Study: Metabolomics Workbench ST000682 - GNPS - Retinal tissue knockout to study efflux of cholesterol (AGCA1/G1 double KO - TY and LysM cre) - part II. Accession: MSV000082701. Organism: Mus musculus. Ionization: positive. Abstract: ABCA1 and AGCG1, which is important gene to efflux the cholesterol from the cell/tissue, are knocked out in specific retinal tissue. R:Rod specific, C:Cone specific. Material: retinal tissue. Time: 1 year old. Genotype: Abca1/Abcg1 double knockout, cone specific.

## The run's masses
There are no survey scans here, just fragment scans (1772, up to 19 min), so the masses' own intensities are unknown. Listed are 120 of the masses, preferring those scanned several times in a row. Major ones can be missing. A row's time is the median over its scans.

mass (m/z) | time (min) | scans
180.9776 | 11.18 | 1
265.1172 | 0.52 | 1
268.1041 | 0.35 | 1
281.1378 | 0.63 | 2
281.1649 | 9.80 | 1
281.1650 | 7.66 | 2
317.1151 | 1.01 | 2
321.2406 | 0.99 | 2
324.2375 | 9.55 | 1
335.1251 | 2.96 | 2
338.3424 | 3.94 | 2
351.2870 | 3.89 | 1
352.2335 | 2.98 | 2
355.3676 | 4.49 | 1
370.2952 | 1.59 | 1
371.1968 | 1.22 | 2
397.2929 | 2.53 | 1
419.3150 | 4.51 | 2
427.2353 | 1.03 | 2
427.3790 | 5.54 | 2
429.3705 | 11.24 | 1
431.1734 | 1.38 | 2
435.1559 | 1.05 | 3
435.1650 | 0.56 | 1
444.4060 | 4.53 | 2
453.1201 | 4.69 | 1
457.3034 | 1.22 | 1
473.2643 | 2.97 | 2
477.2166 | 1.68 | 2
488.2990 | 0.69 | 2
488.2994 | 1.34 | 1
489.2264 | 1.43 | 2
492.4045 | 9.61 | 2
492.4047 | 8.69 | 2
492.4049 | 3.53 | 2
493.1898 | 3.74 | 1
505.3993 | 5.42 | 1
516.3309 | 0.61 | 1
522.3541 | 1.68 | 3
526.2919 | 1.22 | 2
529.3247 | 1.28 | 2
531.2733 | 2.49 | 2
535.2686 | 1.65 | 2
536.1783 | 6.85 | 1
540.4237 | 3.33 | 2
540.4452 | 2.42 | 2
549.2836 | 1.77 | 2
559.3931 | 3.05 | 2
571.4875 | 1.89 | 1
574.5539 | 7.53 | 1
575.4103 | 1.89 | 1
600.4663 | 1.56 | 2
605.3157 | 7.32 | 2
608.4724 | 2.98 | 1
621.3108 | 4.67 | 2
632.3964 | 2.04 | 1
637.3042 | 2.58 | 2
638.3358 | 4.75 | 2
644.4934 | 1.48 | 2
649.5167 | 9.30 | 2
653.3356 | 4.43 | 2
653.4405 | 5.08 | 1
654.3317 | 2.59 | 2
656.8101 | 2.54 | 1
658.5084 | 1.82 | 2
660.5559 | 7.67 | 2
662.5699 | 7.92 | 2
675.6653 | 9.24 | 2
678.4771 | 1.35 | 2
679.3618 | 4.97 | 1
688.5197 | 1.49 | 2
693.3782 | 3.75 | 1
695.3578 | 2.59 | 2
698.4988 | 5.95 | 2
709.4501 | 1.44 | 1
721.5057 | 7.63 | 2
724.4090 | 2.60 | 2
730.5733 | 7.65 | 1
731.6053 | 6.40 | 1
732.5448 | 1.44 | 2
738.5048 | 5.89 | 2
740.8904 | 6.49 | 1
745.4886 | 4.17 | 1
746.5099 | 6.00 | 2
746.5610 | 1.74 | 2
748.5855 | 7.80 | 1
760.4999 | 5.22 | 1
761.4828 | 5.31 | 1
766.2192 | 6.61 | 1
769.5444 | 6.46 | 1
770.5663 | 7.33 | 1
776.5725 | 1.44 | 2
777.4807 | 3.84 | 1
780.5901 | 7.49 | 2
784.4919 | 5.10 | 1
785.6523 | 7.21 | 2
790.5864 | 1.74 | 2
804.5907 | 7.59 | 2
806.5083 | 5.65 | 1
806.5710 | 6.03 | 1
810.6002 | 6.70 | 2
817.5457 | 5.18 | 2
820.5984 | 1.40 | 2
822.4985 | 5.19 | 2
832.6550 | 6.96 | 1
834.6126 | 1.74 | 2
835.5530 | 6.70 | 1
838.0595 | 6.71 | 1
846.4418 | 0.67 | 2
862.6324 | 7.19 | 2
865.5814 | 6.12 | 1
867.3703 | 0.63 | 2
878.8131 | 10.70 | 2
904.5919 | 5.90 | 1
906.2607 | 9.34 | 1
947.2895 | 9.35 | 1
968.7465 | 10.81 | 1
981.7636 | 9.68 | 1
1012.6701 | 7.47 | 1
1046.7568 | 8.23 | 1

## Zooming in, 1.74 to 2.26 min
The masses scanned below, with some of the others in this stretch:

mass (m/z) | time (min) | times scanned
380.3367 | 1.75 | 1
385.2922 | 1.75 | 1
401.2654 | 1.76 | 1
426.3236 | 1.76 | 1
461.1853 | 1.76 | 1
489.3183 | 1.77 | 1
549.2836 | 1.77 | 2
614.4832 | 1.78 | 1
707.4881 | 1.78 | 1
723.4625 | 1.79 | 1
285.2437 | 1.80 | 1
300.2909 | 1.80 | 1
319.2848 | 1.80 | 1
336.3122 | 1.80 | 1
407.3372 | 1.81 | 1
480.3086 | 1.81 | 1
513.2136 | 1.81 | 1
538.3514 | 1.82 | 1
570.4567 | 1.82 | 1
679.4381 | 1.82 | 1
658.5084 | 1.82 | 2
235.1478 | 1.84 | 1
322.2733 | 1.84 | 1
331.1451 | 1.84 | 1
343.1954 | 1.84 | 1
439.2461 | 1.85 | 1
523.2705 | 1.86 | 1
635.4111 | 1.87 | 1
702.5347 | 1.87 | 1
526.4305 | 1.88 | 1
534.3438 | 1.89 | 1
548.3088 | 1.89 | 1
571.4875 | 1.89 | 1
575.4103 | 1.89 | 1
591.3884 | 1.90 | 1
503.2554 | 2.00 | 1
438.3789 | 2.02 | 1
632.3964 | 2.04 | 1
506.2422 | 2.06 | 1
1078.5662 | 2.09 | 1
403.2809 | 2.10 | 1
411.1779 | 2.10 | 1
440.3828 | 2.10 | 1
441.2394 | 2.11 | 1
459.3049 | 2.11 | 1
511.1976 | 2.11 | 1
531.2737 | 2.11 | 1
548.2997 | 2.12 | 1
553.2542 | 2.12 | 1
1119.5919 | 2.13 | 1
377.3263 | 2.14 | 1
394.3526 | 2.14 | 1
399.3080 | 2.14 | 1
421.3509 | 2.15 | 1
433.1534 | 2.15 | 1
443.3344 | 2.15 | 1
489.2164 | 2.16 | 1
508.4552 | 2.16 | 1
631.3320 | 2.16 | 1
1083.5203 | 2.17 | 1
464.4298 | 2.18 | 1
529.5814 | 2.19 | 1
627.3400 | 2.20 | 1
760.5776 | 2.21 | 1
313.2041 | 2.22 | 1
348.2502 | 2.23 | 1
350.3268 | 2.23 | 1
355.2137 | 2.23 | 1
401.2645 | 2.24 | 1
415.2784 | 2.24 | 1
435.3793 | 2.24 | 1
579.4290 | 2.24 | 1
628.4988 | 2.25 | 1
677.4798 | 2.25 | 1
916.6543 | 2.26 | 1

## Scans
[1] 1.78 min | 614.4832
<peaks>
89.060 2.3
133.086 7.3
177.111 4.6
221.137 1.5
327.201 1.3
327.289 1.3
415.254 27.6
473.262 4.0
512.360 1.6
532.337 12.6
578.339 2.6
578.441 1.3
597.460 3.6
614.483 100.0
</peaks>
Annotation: Ion C31H68NO10+, likely [M+NH4]+ of C31H64O10; structure open.
Assigned peaks:
89.060 C4H9O2+
133.086 C6H13O3+
177.111 C8H17O4+
221.137 C10H21O5+
327.201 C14H31O8+
327.289 C20H39O3+
415.254 C18H39O10+ (C13H29N lost)
597.460 C31H65O10+ (NH3 lost)
614.483 C31H68NO10+ (precursor)
Ranked candidates for C31H64O10 [M+NH4]+:
CCCCCCCCCCCCCOCCOCCOCCOCCOCCOCCOCCOCCOCCO: 0.17
CC(C)CCCCCCCCCCOCCOCCOCCOCCOCCOCCOCCOCCOCCO: 0.07
CCCCCCCCCCCC(C)OCCOCCOCCOCCOCCOCCOCCOCCOCCO (in silico): 0.06
other: 0.70

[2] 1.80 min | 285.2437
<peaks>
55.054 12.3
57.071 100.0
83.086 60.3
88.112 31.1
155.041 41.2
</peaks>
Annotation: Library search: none. No formula scored well. Small ions: 83.086 C6H11+, 57.071 C4H9+, 55.054 C4H7+.

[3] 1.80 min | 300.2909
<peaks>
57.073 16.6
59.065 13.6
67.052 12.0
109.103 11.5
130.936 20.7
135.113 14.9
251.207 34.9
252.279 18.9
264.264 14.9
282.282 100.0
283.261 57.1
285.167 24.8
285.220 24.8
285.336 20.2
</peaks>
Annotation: Best ion formula, uncertain: C18H38NO2+.

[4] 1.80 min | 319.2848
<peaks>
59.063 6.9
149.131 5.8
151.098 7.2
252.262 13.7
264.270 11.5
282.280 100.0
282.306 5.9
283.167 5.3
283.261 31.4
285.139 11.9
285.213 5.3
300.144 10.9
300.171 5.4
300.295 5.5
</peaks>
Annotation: Best ion formula, uncertain: C18H39O4+. Another ion of the same compound would help confirm this. Some main peaks are unassigned, so the spectrum may be mixed.

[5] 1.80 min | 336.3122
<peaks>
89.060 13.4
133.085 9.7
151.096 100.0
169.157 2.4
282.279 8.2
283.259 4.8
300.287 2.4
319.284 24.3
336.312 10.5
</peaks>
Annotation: Likely Triethylene Glycol Monododecyl Ether, CCCCCCCCCCCCOCCOCCOCCO or a close isomer (C18H38O4, [M+NH4]+).
Assigned peaks:
151.096 C6H15O4+ (C12H27N lost)
282.279 C18H36NO+ (3 H2O lost)
319.284 C18H39O4+ (NH3 lost)
336.312 C18H42NO4+ (precursor)

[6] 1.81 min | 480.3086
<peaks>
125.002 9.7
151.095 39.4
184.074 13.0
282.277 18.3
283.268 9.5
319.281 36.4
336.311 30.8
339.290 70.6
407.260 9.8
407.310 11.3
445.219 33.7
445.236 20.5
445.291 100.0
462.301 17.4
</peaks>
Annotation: Best ion formula, uncertain: C23H47NO7P+.

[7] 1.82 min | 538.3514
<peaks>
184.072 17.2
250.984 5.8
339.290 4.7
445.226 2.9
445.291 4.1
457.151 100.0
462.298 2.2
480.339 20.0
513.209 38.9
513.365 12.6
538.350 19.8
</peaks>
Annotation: Best ion formula, uncertain: C26H53NO8P+. Some main peaks are unassigned, so the spectrum may be mixed.

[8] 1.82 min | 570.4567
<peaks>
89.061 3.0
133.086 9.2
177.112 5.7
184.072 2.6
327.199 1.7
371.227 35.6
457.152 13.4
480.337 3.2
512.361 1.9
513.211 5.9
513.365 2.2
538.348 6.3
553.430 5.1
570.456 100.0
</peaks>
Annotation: Ion C29H64NO9+, likely [M+NH4]+ of C29H60O9; structure open.
Assigned peaks:
89.061 C4H9O2+
133.086 C6H13O3+
177.112 C8H17O4+
371.227 C16H35O9+ (C13H29N lost)
553.430 C29H61O9+ (NH3 lost)
570.456 C29H64NO9+ (precursor)
Ranked candidates for C29H60O9 [M+NH4]+:
CCCCCCCCCCCC(C)OCCOCCOCCOCCOCCOCCOCCOCCO: 0.23
CCCCCCCCCCCCCOCCOCCOCCOCCOCCOCCOCCOCCO: 0.06
CCCCCCC(CCCCCC)OCCOCCOCCOCCOCCOCCOCCOCCO (in silico): 0.03
other: 0.68

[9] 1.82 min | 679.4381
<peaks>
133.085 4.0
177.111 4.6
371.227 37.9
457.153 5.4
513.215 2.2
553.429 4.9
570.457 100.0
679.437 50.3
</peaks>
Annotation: Best ion formula, uncertain: C33H68KO11+. Another ion of the same compound would help confirm this.

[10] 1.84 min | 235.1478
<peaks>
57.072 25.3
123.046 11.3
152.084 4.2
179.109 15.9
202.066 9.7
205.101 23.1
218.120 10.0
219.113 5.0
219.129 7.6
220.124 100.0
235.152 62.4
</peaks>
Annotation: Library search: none. Candidate ion formulas, none certain: C18H19+ 0.91.

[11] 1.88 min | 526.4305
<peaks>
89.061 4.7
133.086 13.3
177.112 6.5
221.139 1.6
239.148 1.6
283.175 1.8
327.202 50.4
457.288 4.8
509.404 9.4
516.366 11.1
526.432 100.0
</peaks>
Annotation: Ion C27H60NO8+, likely [M+NH4]+ of C27H56O8; structure open. Likely class: Organooxygen compounds.
Assigned peaks:
327.202 C14H31O8+ (C13H29N lost)
509.404 C27H57O8+ (NH3 lost)
526.432 C27H60NO8+ (precursor)

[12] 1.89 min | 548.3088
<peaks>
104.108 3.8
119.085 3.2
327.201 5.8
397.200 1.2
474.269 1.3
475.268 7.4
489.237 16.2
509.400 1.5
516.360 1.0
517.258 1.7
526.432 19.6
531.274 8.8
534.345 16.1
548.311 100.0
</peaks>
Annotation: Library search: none. No formula scored well. Mass differences fit C3H9N to 489.237. Small ions: 119.085 C9H11+.

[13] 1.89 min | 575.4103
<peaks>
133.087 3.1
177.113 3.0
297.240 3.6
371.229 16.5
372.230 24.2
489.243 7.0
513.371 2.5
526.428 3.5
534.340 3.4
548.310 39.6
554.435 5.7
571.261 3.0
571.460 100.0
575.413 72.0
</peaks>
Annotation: Appears at about the same time as scan 8, and together they fit one molecule, C29H60O9, as [M+NH4]+ there and [M+Na]+ here. That would make the ion C29H60NaO9+.

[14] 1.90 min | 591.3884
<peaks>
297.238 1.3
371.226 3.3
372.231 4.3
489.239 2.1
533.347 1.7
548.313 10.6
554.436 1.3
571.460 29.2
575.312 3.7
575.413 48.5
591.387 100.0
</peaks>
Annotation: Comes out with scan 8, and together they fit one molecule, C29H60O9, as [M+NH4]+ there and [M+K]+ here. The ion is then C29H60KO9+.

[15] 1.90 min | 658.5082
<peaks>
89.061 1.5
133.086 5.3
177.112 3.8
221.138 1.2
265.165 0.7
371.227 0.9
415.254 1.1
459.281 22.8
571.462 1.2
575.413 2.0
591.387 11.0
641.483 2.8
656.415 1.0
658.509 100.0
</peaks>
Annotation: Ion C33H72NO11+, likely [M+NH4]+ of C33H68O11; structure open.
Assigned peaks:
89.061 C4H9O2+
133.086 C6H13O3+
177.112 C8H17O4+
221.138 C10H21O5+
415.254 C18H39O10+
459.281 C20H43O11+ (C13H29N lost)
641.483 C33H69O11+ (NH3 lost)
658.509 C33H72NO11+ (precursor)
Ranked candidates for C33H68O11 [M+NH4]+:
CCCCCCCCCCCC(C)OCCOCCOCCOCCOCCOCCOCCOCCOCCOCCO: 0.13
C13-Alcohol-10-ethoxylate, CCCCCCCCCCCCCOCCOCCOCCOCCOCCOCCOCCOCCOCCOCCO: 0.07
other: 0.80

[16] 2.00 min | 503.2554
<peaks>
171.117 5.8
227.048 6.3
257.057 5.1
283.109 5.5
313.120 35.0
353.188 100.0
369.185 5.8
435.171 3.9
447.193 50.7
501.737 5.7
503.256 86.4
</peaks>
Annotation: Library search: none. Candidate ion formulas, none certain: C28H40O6P+ 0.46. Mass differences fit C4H8 to 447.193. Small ions: 171.117 C13H15+.

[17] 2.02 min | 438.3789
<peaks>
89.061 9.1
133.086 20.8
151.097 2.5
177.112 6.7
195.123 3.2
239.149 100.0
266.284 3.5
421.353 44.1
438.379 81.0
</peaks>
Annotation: Ion C23H52NO6+, likely [M+NH4]+ of C23H48O6; structure open.
Assigned peaks:
239.149 C10H23O6+ (C13H29N lost)
421.353 C23H49O6+ (NH3 lost)
438.379 C23H52NO6+ (precursor)
Ranked candidates for C23H48O6 [M+NH4]+:
2-[2-[2-[2-(2-tridecoxyethoxy)ethoxy]ethoxy]ethoxy]ethanol, CCCCCCCCCCCCCOCCOCCOCCOCCOCCO: 0.20
CCCCCCCCCCCC(C)OCCOCCOCCOCCOCCO (in silico): 0.08
CC(C)CC(C)CCCC(C)CCOCCOCCOCCOCCOCCO: 0.03
other: 0.69

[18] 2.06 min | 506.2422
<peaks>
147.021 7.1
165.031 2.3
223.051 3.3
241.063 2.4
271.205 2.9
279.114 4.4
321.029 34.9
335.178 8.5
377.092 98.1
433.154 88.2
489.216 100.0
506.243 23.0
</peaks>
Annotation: Ion C23H42NO7P2+, likely [M+NH4]+ of C23H38O7P2; structure open.
Assigned peaks:
147.021 C5H8O3P+
279.114 C15H20O3P+
321.029 C11H15O7P2+ (C12H27N lost)
335.178 C19H28O3P+
377.092 C15H23O7P2+ (C8H19N lost)
433.154 C19H31O7P2+ (C4H11N lost)
489.216 C23H39O7P2+ (NH3 lost)
506.243 C23H42NO7P2+ (precursor)
Ranked candidates for C23H38O7P2 [M+NH4]+:
CC(C)(C)c1cc(C(C)(C)C)c(OP2OCC3(CO2)COP(=O)(O)OC3)c(C(C)(C)C)c1 (in silico): 0.18
other: 0.82

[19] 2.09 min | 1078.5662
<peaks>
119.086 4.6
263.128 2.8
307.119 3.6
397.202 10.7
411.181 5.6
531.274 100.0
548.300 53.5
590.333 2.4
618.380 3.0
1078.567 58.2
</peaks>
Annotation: Best ion formula, uncertain: C66H80NO12+. Another ion of the same compound would help confirm this. Some main peaks are unassigned, so the spectrum may be mixed.

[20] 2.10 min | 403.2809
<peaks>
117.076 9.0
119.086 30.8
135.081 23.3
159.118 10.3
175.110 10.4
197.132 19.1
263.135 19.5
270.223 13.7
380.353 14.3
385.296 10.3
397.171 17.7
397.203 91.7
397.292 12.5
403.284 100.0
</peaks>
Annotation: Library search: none. No formula scored well. Small ions: 135.081 C9H11O+, 119.086 C9H11+.

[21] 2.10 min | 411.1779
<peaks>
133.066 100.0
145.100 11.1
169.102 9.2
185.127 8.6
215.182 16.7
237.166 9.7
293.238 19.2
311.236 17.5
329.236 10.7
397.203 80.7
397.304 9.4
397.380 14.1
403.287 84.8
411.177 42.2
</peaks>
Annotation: Best ion formula, uncertain: C22H28NaO6+. Some main peaks are unassigned, so the spectrum may be mixed.

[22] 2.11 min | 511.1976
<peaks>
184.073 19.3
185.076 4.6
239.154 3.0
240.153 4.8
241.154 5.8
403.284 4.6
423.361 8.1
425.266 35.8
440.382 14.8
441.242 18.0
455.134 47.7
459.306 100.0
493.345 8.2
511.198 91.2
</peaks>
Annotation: Comes out with scan 18, and together they fit one molecule, C23H38O7P2, as [M+NH4]+ there and [M+Na]+ here. The ion is then C23H38NaO7P2+.

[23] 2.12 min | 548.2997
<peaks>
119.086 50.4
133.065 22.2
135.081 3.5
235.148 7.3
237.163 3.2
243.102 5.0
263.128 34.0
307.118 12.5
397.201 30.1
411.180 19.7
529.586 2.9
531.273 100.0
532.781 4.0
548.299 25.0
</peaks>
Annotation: Ion C33H42NO6+, likely [M+NH4]+ of C33H38O6; structure open.
Assigned peaks:
119.086 C9H11+
133.065 C9H9O+
235.148 C18H19+
243.102 C15H15O3+
263.128 C15H19O4+
307.118 C16H19O6+
397.201 C24H29O5+ (C9H13NO lost)
411.180 C24H27O6+ (C9H15N lost)
531.273 C33H39O6+ (NH3 lost)
548.299 C33H42NO6+ (precursor)

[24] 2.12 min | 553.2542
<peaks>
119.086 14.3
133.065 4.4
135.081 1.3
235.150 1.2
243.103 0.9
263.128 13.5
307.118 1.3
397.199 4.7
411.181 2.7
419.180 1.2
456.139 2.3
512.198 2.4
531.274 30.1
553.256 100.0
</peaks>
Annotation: Elutes with scan 23, and the two masses fit one molecule, C33H38O6, as [M+NH4]+ there and [M+Na]+ here. The ion is then C33H38NaO6+.
Assigned peaks:
119.086 C9H11+
133.065 C9H9O+
135.081 C9H11O+
263.128 C15H19O4+
307.118 C16H19O6+
397.199 C22H30NaO5+ (C11H8O lost)
411.181 C24H27O6+ (C9H11Na lost)
553.256 C33H38NaO6+ (precursor)

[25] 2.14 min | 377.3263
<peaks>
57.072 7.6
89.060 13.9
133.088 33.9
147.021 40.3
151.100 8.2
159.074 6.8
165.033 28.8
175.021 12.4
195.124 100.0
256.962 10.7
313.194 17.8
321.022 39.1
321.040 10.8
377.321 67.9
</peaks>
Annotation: Ion C21H45O5+, likely [M+H]+ of C21H44O5; structure open.

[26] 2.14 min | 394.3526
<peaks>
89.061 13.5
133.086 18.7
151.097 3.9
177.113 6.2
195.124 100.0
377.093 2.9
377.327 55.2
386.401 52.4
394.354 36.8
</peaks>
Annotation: Elutes with scan 25, and the two masses fit one molecule, C21H44O5, as [M+H]+ there and [M+NH4]+ here. The ion is then C21H48NO5+.
Assigned peaks:
195.124 C8H19O5+ (C13H29N lost)
377.327 C21H45O5+ (NH3 lost)
394.354 C21H48NO5+ (precursor)
Ranked candidates for C21H44O5 [M+NH4]+:
2-[2-[2-(2-tridecoxyethoxy)ethoxy]ethoxy]ethanol, CCCCCCCCCCCCCOCCOCCOCCOCCO: 0.26
2-[2-[2-[2-(11-methyldodecoxy)ethoxy]ethoxy]ethoxy]ethanol, CC(C)CCCCCCCCCCOCCOCCOCCOCCO: 0.03
other: 0.71

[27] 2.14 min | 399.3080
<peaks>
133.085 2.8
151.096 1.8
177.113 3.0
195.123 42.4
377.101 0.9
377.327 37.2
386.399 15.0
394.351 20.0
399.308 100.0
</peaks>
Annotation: Comes out with scan 25, and together they fit one molecule, C21H44O5, as [M+H]+ there and [M+Na]+ here. That would make the ion C21H44NaO5+.

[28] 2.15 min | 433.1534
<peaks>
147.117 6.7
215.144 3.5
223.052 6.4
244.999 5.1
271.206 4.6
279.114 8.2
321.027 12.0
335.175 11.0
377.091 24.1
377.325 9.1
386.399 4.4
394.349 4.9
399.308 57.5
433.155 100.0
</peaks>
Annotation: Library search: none. No formula scored well. Mass differences fit C4H8 to 377.091, H3PO4 to 335.175. Small ions: 147.117 C11H15+.

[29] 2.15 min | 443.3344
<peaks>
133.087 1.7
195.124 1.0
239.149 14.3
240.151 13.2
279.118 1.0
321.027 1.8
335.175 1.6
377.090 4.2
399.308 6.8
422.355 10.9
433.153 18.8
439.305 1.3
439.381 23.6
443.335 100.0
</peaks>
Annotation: Composition C23H48NaO6+; not identified further. Another ion of the same compound would help confirm this.

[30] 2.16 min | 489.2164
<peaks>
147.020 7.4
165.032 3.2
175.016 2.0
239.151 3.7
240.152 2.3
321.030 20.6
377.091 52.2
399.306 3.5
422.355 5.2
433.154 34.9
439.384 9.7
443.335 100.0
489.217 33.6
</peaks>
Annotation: Best ion formula, uncertain: C23H39O7P2+. Another ion of the same compound would help confirm this.
Assigned peaks:
147.020 C5H8O3P+
321.030 C11H15O7P2+ (C12H24 lost)
377.091 C15H23O7P2+ (C8H16 lost)
433.154 C19H31O7P2+ (C4H8 lost)
489.217 C23H39O7P2+ (precursor)

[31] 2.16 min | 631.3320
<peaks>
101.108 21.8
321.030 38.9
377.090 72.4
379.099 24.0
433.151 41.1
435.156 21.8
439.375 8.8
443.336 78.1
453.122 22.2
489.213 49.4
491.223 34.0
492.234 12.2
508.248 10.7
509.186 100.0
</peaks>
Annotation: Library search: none. No formula scored well. Small ions: 101.108 C5H13N2+.

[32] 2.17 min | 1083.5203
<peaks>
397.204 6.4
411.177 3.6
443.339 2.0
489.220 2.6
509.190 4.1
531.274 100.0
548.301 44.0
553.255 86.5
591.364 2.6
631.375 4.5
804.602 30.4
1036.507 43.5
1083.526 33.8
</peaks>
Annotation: Comes out with scan 23, and the two masses fit one molecule, C33H38O6, as [M+NH4]+ there and [2M+Na]+ here. The ion is then C66H76NaO12+.

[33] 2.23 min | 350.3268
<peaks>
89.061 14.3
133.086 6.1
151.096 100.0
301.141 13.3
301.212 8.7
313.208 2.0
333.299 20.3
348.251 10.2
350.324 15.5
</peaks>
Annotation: Ion C19H44NO4+, likely [M+NH4]+ of C19H40O4; structure open.
Assigned peaks:
151.096 C6H15O4+ (C13H29N lost)
333.299 C19H41O4+ (NH3 lost)
350.324 C19H44NO4+ (precursor)
Ranked candidates for C19H40O4 [M+NH4]+:
2-[2-(2-tridecoxyethoxy)ethoxy]ethanol, CCCCCCCCCCCCCOCCOCCOCCO: 0.50
other: 0.50

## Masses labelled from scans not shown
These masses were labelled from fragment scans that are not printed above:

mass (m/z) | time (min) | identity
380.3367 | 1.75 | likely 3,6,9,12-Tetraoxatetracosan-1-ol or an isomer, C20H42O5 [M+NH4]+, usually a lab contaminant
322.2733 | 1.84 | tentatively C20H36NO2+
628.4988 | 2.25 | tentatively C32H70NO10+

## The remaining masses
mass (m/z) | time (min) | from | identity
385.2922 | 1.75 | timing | probably [M+Na]+ of the molecule that gives 380.3367 (likely 3,6,9,12-Tetraoxatetracosan-1-ol or an isomer), usually a lab contaminant
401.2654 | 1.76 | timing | probably [M+K]+ of the molecule that gives 380.3367 (likely 3,6,9,12-Tetraoxatetracosan-1-ol or an isomer), usually a lab contaminant
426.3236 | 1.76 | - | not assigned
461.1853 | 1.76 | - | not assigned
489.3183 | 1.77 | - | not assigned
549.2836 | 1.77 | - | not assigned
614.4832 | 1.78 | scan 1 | probably C31H64O10 [M+NH4]+, in a PEG-type series, so probably a contaminant
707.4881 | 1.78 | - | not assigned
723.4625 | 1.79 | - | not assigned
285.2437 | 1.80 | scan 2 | not assigned
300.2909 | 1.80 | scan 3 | tentatively C18H38NO2+
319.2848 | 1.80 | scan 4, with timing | probably [M+H]+ of the molecule that gives 336.3122 (likely Triethylene Glycol Monododecyl Ether or an isomer), usually a lab contaminant
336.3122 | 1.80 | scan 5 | likely Triethylene Glycol Monododecyl Ether or an isomer, C18H38O4 [M+NH4]+, usually a lab contaminant
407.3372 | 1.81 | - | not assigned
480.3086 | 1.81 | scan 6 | tentatively C23H47NO7P+
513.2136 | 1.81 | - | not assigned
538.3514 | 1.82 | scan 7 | tentatively C26H53NO8P+ (the spectrum may be mixed)
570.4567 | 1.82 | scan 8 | probably C29H60O9 [M+NH4]+, in a PEG-type series, so probably a contaminant
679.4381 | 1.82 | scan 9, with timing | probably [M+K]+ of the molecule that gives 658.5084 (C33H68O11), in a PEG-type series, so probably a contaminant
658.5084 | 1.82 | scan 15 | probably C33H68O11 [M+NH4]+, in a PEG-type series, so probably a contaminant
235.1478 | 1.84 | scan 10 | not assigned
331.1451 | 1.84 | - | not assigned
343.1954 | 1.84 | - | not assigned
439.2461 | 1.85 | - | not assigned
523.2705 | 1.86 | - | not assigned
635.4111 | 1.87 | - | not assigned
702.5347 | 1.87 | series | likely a PEG-type polymer or detergent, in a series 44.026 Da apart in neutral mass
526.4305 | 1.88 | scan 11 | probably C27H56O8 [M+NH4]+, in a PEG-type series, so probably a contaminant
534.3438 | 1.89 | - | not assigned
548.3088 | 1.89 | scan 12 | not assigned
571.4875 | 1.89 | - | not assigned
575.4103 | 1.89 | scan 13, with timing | probably [M+Na]+ of the molecule that gives 570.4567 (C29H60O9), in a PEG-type series, so probably a contaminant
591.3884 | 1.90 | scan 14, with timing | probably [M+K]+ of the molecule that gives 570.4567 (C29H60O9), in a PEG-type series, so probably a contaminant
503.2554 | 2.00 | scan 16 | not assigned
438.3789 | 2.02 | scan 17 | probably C23H48O6 [M+NH4]+
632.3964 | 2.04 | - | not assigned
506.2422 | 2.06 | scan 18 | probably C23H38O7P2 [M+NH4]+
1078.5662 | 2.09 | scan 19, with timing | probably [2M+NH4]+ of the molecule that gives 548.2997 (C33H38O6)
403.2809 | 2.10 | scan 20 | not assigned
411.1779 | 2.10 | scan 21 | tentatively C22H28NaO6+ (the spectrum may be mixed)
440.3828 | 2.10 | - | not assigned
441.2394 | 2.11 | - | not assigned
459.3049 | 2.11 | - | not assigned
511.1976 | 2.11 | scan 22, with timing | probably [M+Na]+ of the molecule that gives 506.2422 (C23H38O7P2)
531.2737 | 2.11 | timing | probably [M+H]+ of the molecule that gives 548.2997 (C33H38O6)
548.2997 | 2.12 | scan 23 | probably C33H38O6 [M+NH4]+
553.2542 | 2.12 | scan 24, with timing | probably [M+Na]+ of the molecule that gives 548.2997 (C33H38O6)
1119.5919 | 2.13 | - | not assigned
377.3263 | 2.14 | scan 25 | probably C21H44O5 [M+H]+
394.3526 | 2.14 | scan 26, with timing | probably [M+NH4]+ of the molecule that gives 377.3263 (C21H44O5)
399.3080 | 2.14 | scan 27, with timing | probably [M+Na]+ of the molecule that gives 377.3263 (C21H44O5)
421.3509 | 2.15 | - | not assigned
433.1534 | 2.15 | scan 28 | not assigned
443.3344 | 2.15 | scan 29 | probably C23H48NaO6+
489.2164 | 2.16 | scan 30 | tentatively C23H39O7P2+
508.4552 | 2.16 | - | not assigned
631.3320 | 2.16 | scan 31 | not assigned
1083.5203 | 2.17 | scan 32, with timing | probably [2M+Na]+ of the molecule that gives 548.2997 (C33H38O6)
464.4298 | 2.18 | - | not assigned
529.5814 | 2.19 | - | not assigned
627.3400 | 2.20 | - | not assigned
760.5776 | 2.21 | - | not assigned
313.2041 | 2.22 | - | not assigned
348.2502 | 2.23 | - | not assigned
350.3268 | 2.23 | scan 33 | probably C19H40O4 [M+NH4]+
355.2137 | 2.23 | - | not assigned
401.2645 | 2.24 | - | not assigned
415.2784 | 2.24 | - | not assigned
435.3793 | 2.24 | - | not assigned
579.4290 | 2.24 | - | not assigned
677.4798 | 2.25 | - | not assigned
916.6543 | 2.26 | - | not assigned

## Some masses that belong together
- At 1.75 min, 3 masses probably come from one molecule, likely 3,6,9,12-Tetraoxatetracosan-1-ol or an isomer (C20H42O5), usually a lab contaminant: 380.3367 [M+NH4]+, 385.2922 [M+Na]+ and 401.2654 [M+K]+.
- At 1.80 min, 2 masses probably come from one molecule, likely Triethylene Glycol Monododecyl Ether or an isomer (C18H38O4), usually a lab contaminant: 336.3122 [M+NH4]+ and 319.2848 [M+H]+.
- At 1.82 min, 3 masses probably come from one molecule, C29H60O9, in a PEG-type series, so probably a contaminant: 570.4567 [M+NH4]+, 575.4103 [M+Na]+ and 591.3884 [M+K]+.
- At 1.82 min, 2 masses probably come from one molecule, C33H68O11, in a PEG-type series, so probably a contaminant: 658.5084 [M+NH4]+ and 679.4381 [M+K]+.
- At 2.06 min, 2 masses probably come from one molecule, C23H38O7P2: 506.2422 [M+NH4]+ and 511.1976 [M+Na]+.
- At 2.12 min, 5 masses probably come from one molecule, C33H38O6: 548.2997 [M+NH4]+, 531.2737 [M+H]+, 553.2542 [M+Na]+, 1083.5203 [2M+Na]+ and 1078.5662 [2M+NH4]+.
- At 2.14 min, 3 masses probably come from one molecule, C21H44O5: 377.3263 [M+H]+, 399.3080 [M+Na]+ and 394.3526 [M+NH4]+.